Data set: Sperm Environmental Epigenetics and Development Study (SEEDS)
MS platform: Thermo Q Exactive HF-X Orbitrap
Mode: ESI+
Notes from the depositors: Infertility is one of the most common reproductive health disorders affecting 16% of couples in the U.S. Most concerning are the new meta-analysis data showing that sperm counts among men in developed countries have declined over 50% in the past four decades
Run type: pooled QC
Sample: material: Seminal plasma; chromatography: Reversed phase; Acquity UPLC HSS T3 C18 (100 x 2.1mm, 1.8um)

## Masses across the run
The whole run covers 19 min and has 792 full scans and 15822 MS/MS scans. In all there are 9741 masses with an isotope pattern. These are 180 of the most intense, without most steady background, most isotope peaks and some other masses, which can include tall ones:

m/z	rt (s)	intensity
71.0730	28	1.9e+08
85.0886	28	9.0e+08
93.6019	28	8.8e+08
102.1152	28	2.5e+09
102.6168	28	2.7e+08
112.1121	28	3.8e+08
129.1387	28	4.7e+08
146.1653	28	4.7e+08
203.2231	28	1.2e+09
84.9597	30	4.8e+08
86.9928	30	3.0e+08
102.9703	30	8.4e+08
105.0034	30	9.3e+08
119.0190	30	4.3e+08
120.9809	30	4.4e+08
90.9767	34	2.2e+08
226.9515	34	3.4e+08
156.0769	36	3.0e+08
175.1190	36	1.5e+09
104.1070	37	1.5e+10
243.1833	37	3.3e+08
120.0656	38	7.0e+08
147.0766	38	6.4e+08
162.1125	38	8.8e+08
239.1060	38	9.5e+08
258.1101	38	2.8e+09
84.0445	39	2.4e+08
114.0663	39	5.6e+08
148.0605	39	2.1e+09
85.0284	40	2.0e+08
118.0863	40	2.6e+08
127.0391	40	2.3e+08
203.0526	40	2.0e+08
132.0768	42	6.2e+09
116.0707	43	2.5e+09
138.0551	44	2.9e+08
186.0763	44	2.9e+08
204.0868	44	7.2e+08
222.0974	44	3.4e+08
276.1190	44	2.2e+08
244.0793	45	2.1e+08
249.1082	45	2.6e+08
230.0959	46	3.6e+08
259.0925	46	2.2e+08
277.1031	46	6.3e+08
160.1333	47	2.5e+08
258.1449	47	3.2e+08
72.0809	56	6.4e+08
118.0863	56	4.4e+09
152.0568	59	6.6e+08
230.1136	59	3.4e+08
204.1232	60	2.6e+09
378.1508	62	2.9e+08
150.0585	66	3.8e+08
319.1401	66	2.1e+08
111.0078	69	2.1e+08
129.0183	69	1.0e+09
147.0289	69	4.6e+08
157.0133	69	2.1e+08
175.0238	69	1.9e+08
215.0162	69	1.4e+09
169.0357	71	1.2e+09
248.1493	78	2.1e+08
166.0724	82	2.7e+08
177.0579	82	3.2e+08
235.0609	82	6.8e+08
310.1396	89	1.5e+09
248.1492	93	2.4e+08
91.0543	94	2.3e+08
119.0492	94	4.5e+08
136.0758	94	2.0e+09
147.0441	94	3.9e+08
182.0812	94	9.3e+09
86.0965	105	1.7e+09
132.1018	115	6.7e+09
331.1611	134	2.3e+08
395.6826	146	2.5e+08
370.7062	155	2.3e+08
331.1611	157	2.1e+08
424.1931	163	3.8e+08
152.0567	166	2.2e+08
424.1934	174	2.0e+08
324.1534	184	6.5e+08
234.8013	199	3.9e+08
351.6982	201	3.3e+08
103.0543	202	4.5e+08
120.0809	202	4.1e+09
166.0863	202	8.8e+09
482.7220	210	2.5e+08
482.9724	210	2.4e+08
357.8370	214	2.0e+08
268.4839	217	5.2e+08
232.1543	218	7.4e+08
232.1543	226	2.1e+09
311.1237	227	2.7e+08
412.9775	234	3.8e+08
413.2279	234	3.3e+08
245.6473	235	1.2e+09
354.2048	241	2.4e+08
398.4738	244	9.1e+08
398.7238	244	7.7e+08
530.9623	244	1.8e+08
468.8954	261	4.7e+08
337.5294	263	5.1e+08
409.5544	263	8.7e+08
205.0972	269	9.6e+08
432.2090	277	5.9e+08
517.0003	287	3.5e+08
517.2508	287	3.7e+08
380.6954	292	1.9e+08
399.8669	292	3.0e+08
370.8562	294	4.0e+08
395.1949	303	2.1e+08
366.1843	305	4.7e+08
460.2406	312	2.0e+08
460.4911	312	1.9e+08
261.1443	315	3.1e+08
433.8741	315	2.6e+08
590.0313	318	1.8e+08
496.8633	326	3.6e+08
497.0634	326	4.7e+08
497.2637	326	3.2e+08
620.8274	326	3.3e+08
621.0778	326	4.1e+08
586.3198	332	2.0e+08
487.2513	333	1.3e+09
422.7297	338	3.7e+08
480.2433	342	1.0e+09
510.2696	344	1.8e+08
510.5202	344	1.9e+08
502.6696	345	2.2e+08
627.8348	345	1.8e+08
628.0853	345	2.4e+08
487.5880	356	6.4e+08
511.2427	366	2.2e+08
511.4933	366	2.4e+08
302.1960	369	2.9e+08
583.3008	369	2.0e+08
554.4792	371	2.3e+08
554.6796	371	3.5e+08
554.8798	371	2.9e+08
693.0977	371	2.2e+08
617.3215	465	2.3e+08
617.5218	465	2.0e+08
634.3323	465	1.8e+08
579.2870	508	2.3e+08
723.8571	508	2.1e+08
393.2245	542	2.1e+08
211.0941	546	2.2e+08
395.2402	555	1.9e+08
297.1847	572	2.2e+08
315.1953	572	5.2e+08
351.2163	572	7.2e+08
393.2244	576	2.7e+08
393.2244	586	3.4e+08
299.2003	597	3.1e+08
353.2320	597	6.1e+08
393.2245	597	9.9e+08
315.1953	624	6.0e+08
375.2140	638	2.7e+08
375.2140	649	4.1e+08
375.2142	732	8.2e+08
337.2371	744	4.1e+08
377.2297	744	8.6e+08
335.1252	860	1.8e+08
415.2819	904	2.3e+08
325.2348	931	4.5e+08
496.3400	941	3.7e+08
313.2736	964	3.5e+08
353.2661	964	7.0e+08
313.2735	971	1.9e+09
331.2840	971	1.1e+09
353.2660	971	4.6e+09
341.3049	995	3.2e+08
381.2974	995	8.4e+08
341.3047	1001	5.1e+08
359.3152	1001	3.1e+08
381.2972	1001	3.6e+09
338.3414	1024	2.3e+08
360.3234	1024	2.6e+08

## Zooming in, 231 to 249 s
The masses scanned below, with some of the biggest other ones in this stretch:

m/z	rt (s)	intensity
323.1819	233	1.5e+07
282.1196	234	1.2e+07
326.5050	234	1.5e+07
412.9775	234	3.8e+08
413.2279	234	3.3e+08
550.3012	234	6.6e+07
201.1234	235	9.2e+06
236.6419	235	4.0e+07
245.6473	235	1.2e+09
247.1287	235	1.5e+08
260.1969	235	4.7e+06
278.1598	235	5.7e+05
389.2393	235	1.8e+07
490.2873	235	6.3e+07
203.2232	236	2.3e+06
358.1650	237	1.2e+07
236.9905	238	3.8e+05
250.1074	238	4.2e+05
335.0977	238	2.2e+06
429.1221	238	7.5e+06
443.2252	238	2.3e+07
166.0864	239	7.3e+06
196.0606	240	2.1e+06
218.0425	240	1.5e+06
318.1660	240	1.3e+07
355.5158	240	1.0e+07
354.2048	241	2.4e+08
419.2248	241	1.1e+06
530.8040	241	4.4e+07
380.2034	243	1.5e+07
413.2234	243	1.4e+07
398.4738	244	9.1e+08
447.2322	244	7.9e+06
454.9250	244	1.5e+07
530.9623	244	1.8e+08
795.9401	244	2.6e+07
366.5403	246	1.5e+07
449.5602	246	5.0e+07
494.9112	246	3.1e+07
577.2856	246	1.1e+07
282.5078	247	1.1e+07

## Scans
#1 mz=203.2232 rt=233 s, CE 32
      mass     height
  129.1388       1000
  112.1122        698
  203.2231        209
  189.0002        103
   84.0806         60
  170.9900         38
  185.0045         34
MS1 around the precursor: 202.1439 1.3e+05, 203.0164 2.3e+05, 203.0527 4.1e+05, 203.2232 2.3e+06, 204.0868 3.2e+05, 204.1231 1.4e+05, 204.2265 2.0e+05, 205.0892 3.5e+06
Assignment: Level 2: Spermine | C10H26N4 | [M+H]+ | NCCCNCCCCNCCCN.
Annotated peaks: 84.0806: C5H10N+; 129.1388: C7H17N2+ (*CCCCNCCCN); 203.2231: C10H27N4+ precursor

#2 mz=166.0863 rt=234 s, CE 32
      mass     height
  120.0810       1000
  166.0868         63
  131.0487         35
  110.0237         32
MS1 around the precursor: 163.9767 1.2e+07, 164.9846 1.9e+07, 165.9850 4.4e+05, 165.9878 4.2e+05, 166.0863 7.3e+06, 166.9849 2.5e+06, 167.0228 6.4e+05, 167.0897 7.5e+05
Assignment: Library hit: Phenylalanine; C9H11NO2; [M+H]+; NC(Cc1ccccc1)C(=O)O.
Annotated peaks: 120.0810: C8H10N+ (CH2O2 lost); 131.0487: C9H7O+ (H2O + NH3 lost); 166.0868: C9H12NO2+ precursor

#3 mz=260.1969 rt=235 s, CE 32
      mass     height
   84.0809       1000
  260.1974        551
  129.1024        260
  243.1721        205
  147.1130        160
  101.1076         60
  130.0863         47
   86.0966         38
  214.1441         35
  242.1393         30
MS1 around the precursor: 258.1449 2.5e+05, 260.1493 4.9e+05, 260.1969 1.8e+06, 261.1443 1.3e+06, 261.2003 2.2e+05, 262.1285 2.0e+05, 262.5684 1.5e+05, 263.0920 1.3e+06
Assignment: [M+H]+, C12H25N3O3, CC(C)CC(NC(=O)C(N)CCCCN)C(=O)O, H-Lys-Leu-OH [level 2] Ambiguous: Lysyl-Isoleucine (CCC(C)C(NC(=O)C(N)CCCCN)C(=O)O) fits too.
Annotated peaks: 84.0809: C5H10N+ (C7H16N2O3 lost); 86.0966: C5H12N+ (C7H14N2O3 lost); 101.1076: C5H13N2+ (C7H13NO3 lost); 129.1024: C6H13N2O+ (C6H13NO2 lost); 130.0863: C6H12NO2+ (C6H14N2O lost); 147.1130: C6H15N2O2+ (C6H11NO lost); 260.1974: C12H26N3O3+ precursor

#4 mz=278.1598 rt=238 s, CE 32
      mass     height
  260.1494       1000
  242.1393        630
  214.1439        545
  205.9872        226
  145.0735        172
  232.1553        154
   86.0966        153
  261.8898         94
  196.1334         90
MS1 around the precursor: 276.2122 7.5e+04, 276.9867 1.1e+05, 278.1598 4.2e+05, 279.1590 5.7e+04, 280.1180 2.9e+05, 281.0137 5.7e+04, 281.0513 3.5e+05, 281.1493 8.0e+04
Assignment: C12H24NO6+; most likely C12H23NO6 as [M+H]+. No structure assigned.
Annotated peaks: 86.0966: C5H12N+ (C7H12O6 lost); 196.1334: C11H18NO2+; 214.1439: C11H20NO3+ (CH2O2 + H2O lost); 232.1553: C11H22NO4+ (CH2O2 lost); 242.1393: C12H20NO4+ (2 H2O lost); 260.1494: C12H22NO5+ (H2O lost)

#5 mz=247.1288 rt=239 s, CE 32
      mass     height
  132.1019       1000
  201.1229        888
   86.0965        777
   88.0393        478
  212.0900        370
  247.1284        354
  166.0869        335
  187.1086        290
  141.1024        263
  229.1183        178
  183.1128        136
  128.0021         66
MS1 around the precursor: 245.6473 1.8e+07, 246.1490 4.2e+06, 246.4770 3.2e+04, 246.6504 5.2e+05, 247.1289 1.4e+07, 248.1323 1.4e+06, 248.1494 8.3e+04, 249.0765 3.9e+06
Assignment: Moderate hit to aspartylleucine, CC(C)CC(NC(=O)C(N)CC(=O)O)C(=O)O; C10H18N2O5 as [M+H]+. The formula is firmer than the structure.
Annotated peaks: 86.0965: C5H12N+ (C5H7NO5 lost); 88.0393: C3H6NO2+ (C7H13NO3 lost); 132.1019: C6H14NO2+ (C4H5NO3 lost); 141.1024: C7H13N2O+ (C3H6O4 lost); 166.0869: C9H12NO2+; 183.1128: C9H15N2O2+ (CH2O2 + H2O lost); 187.1086: C8H15N2O3+ (C2H4O2 lost); 201.1229: C9H17N2O3+ (CH2O2 lost); 229.1183: C10H17N2O4+ (H2O lost); 247.1284: C10H19N2O5+ precursor

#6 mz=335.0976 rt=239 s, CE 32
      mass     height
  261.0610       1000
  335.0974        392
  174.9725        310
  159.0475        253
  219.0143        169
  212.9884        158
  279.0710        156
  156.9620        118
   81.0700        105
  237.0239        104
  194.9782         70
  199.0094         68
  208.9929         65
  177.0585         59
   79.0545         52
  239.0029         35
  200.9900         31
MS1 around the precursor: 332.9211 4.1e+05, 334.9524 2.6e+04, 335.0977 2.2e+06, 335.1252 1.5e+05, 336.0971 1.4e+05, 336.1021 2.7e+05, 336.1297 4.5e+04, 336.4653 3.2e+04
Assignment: Level 4: C13H19O10+.
Annotated peaks: 79.0545: C6H7+; 81.0700: C6H9+; 208.9929: C5H5O9+ (C8H14O lost); 219.0143: C7H7O8+ (C6H12O2 lost); 237.0239: C7H9O9+ (C6H10O lost); 261.0610: C10H13O8+ (C3H6O2 lost); 279.0710: C10H15O9+ (C3H4O lost); 335.0974: C13H19O10+ precursor

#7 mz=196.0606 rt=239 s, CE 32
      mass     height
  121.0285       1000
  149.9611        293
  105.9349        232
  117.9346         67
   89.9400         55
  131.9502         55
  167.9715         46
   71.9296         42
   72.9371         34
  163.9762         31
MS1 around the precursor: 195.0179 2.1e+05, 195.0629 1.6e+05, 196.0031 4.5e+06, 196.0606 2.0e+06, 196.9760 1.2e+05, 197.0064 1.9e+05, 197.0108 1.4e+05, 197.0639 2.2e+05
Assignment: Ion formula C9H10NO4+; adduct and structure open.
Annotated peaks: 121.0285: C7H5O2+ (C2H5NO2 lost)

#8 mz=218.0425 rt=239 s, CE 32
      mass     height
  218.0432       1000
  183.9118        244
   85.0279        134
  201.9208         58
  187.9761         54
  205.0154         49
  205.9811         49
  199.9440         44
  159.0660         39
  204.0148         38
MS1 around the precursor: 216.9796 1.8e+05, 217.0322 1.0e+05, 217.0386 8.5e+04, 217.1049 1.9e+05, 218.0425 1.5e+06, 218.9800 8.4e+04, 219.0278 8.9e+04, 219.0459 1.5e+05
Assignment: Ion formula C9H9NNaO4+; adduct and structure open. Another ion of the same compound would help confirm this.

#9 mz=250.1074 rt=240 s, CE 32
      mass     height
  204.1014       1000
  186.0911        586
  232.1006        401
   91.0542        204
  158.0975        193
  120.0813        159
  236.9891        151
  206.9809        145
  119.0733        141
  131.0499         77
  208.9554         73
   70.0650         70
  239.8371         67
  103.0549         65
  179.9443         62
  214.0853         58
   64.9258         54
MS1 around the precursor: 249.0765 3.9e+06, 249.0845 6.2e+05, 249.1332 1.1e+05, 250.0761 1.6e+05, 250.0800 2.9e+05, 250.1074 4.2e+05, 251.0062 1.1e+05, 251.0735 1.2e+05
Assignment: Ion formula C13H16NO4+; adduct and structure open. Class: Carboxylic acids and derivatives.
Annotated peaks: 70.0650: C4H8N+ (C9H8O4 lost); 91.0542: C7H7+ (C6H9NO4 lost); 103.0549: C8H7+ (C5H9NO4 lost); 119.0733: C8H9N+•; 120.0813: C8H10N+ (C5H6O4 lost); 131.0499: C9H7O+ (C4H9NO3 lost); 158.0975: C11H12N+ (C2H4O4 lost); 186.0911: C12H12NO+ (CH2O2 + H2O lost); 204.1014: C12H14NO2+ (CH2O2 lost)
Ranked candidates for C13H15NO4 [M+H]+: 2-[(2-oxooxolan-3-yl)amino]-3-phenylpropanoic acid, O=C(O)C(Cc1ccccc1)NC1CCOC1=O, p=0.08; 2-(4-hydroxy-2-oxopyrrolidin-1-yl)-3-phenylpropanoic acid, O=C(O)C(Cc1ccccc1)N1CC(O)CC1=O, p=0.03; not listed, p=0.89

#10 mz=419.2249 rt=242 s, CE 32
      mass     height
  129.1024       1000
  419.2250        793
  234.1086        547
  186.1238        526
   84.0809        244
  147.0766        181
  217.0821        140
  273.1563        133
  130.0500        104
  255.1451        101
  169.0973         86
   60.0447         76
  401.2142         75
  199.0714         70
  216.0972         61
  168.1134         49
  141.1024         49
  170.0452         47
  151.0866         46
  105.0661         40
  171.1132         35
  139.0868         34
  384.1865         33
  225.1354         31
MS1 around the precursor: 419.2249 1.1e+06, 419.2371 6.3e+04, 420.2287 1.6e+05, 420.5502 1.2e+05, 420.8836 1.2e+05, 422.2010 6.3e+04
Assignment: C16H31N6O7+; most likely C16H30N6O7 as [M+H]+. No structure assigned.
Annotated peaks: 60.0447: C2H6NO+; 84.0809: C5H10N+; 105.0661: C3H9N2O2+; 129.1024: C6H13N2O+; 130.0500: C5H8NO3+; 141.1024: C7H13N2O+; 147.0766: C5H11N2O3+; 151.0866: C8H11N2O+; 168.1134: C8H14N3O+; 169.0973: C8H13N2O2+; 170.0452: C7H8NO4+; 186.1238: C8H16N3O2+; 199.0714: C8H11N2O4+; 216.0972: C8H14N3O4+; 217.0821: C8H13N2O5+; 234.1086: C8H16N3O5+ (C8H15N3O2 lost); 255.1451: C11H19N4O3+ (C5H12N2O4 lost); 273.1563: C11H21N4O4+ (C5H10N2O3 lost); 401.2142: C16H29N6O6+ (H2O lost); 419.2250: C16H31N6O7+ precursor
Ranked candidates for C16H30N6O7 [M+H]+: NCCCCC(NC(=O)CN)C(=O)NC(CO)C(=O)NC(CCC(N)=O)C(=O)O (in silico), p=0.18; not listed, p=0.82

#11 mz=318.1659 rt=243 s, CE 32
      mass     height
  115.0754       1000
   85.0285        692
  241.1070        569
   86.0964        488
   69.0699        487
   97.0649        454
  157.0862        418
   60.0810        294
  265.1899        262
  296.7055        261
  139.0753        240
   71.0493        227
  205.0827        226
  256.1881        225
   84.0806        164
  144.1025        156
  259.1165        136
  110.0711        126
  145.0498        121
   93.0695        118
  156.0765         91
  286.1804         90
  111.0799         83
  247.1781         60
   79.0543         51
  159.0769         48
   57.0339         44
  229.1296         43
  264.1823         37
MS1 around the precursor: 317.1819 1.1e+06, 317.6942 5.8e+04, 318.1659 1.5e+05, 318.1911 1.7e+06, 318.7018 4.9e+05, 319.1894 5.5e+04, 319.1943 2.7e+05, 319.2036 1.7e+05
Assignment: C13H24N3O6+; most likely C13H23N3O6 as [M+H]+. No structure assigned. The spectrum may be mixed.
Annotated peaks: 57.0339: C3H5O+; 60.0810: C3H10N+; 69.0699: C5H9+; 71.0493: C4H7O+; 79.0543: C6H7+; 84.0806: C5H10N+; 85.0285: C4H5O2+; 86.0964: C5H12N+; 93.0695: C7H9+; 97.0649: C6H9O+; 110.0711: C5H8N3+; 111.0799: C7H11O+; 115.0754: C6H11O2+; 139.0753: C8H11O2+ (C5H13N3O4 lost); 144.1025: C7H14NO2+ (C6H10N2O4 lost); 145.0498: C6H9O4+ (C7H15N3O2 lost); 156.0765: C6H10N3O2+ (C7H14O4 lost); 157.0862: C8H13O3+ (C5H11N3O3 lost); 159.0769: C6H11N2O3+ (C7H13NO3 lost); 205.0827: C7H13N2O5+ (C6H11NO lost); 241.1070: C12H17O5+ (CH7N3O lost); 259.1165: C10H17N3O5+•

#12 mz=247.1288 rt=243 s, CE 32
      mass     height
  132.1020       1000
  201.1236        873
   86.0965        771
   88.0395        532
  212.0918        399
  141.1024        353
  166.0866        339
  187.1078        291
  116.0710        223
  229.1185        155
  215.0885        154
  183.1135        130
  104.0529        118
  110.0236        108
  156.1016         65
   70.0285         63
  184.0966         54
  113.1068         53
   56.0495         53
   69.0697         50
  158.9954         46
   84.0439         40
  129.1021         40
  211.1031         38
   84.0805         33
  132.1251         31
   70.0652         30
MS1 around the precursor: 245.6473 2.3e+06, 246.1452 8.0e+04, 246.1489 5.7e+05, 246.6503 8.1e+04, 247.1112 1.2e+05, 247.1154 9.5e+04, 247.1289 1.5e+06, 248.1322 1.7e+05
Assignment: C10H19N2O5+; most likely C10H18N2O5 as [M+H]+. No structure assigned. Class: Carboxylic acids and derivatives.
Annotated peaks: 56.0495: C3H6N+ (C7H13NO5 lost); 69.0697: C5H9+ (C5H10N2O5 lost); 70.0285: C3H4NO+ (C7H15NO4 lost); 84.0439: C4H6NO+ (C6H13NO4 lost); 86.0965: C5H12N+ (C5H7NO5 lost); 88.0395: C3H6NO2+ (C7H13NO3 lost); 110.0236: C5H4NO2+; 113.1068: C6H13N2+ (C4H6O5 lost); 116.0710: C5H10NO2+ (C5H9NO3 lost); 132.1020: C6H14NO2+ (C4H5NO3 lost); 141.1024: C7H13N2O+ (C3H6O4 lost); 156.1016: C8H14NO2+ (C2H5NO3 lost); 166.0866: C9H12NO2+; 183.1135: C9H15N2O2+ (CH2O2 + H2O lost); 184.0966: C9H14NO3+ (CH5NO2 lost); 187.1078: C8H15N2O3+ (C2H4O2 lost); 201.1236: C9H17N2O3+ (CH2O2 lost); 212.0918: C10H14NO4+ (H2O + NH3 lost); 229.1185: C10H17N2O4+ (H2O lost)

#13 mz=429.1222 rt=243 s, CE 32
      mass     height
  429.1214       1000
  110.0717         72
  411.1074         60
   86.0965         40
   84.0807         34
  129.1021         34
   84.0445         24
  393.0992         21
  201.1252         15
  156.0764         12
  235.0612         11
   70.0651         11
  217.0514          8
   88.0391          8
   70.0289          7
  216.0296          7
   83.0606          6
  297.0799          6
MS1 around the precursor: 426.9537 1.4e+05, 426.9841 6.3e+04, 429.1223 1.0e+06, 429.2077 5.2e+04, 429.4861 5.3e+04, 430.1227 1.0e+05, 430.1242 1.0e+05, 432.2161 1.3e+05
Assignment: Low-mass fragments fit 156.0764 C6H10N3O2+, 129.1021 C6H13N2O+, 110.0717 C5H8N3+, 88.0391 C3H6NO2+, 86.0965 C5H12N+, 84.0807 C5H10N+, 84.0445 C4H6NO+, 83.0606 C4H7N2+, 70.0651 C4H8N+, 70.0289 C3H4NO+. Often a marker: 110.0717 (histidine immonium), 86.0965 (leucine or isoleucine immonium), 84.0807 (lysine or pipecolate immonium); isomers are possible.

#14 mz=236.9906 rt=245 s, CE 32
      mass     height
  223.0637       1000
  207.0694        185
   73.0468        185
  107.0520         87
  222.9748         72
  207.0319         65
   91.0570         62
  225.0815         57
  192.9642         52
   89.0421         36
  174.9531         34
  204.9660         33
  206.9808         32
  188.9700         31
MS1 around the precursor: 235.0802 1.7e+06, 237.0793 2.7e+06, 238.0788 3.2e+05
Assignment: Likely siloxane background ion.

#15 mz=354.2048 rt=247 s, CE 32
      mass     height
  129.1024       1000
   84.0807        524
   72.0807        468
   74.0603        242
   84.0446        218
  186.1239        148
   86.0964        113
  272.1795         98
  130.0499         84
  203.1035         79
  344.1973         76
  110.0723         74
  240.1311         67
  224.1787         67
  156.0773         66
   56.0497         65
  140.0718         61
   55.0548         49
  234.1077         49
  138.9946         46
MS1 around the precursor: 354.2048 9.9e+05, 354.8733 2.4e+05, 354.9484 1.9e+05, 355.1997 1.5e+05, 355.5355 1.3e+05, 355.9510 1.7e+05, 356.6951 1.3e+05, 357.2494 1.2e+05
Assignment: Low-mass fragments fit 156.0773 C6H10N3O2+, 130.0499 C5H8NO3+, 129.1024 C6H13N2O+, 86.0964 C5H12N+, 84.0807 C5H10N+, 84.0446 C4H6NO+, 74.0603 C3H8NO+, 72.0807 C4H10N+, 56.0497 C3H6N+. Often a marker: 84.0807 (lysine or pipecolate immonium), 84.0446 (glutamate or glutamine fragment); isomers are possible.

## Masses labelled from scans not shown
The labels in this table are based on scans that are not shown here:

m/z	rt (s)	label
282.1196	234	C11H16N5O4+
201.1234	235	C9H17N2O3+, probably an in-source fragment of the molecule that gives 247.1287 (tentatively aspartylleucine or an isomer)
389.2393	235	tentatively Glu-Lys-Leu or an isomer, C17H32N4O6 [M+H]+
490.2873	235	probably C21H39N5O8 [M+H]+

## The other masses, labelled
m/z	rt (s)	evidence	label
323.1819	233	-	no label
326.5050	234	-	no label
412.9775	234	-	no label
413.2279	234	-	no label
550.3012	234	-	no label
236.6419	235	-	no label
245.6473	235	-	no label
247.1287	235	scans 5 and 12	tentatively aspartylleucine or an isomer, C10H18N2O5 [M+H]+
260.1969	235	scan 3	putatively H-Lys-Leu-OH or an isomer, C12H25N3O3 [M+H]+
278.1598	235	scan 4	probably C12H23NO6 [M+H]+
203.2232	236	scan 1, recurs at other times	putatively Spermine, C10H26N4 [M+H]+ (perhaps background, or a peak's tail)
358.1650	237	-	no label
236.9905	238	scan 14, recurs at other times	probably a siloxane background ion (perhaps background, or a peak's tail)
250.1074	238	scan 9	C13H16NO4+
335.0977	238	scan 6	C13H19O10+
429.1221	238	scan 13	no label
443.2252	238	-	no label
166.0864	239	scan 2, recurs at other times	putatively Phenylalanine, C9H11NO2 [M+H]+ (perhaps background, or a peak's tail)
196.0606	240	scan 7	C9H10NO4+
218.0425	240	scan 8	probably C9H9NNaO4+
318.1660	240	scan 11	probably C13H23N3O6 [M+H]+ (the spectrum may be mixed)
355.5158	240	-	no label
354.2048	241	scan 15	no label
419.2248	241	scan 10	probably C16H30N6O7 [M+H]+
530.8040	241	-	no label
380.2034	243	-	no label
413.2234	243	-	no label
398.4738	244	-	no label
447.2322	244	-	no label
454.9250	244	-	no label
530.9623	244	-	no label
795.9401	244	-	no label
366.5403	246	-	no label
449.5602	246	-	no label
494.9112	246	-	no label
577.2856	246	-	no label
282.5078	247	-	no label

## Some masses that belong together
- At 235 s, 2 masses probably come from one molecule, tentatively aspartylleucine or an isomer (C10H18N2O5): 247.1287 [M+H]+ and 201.1234 fragment.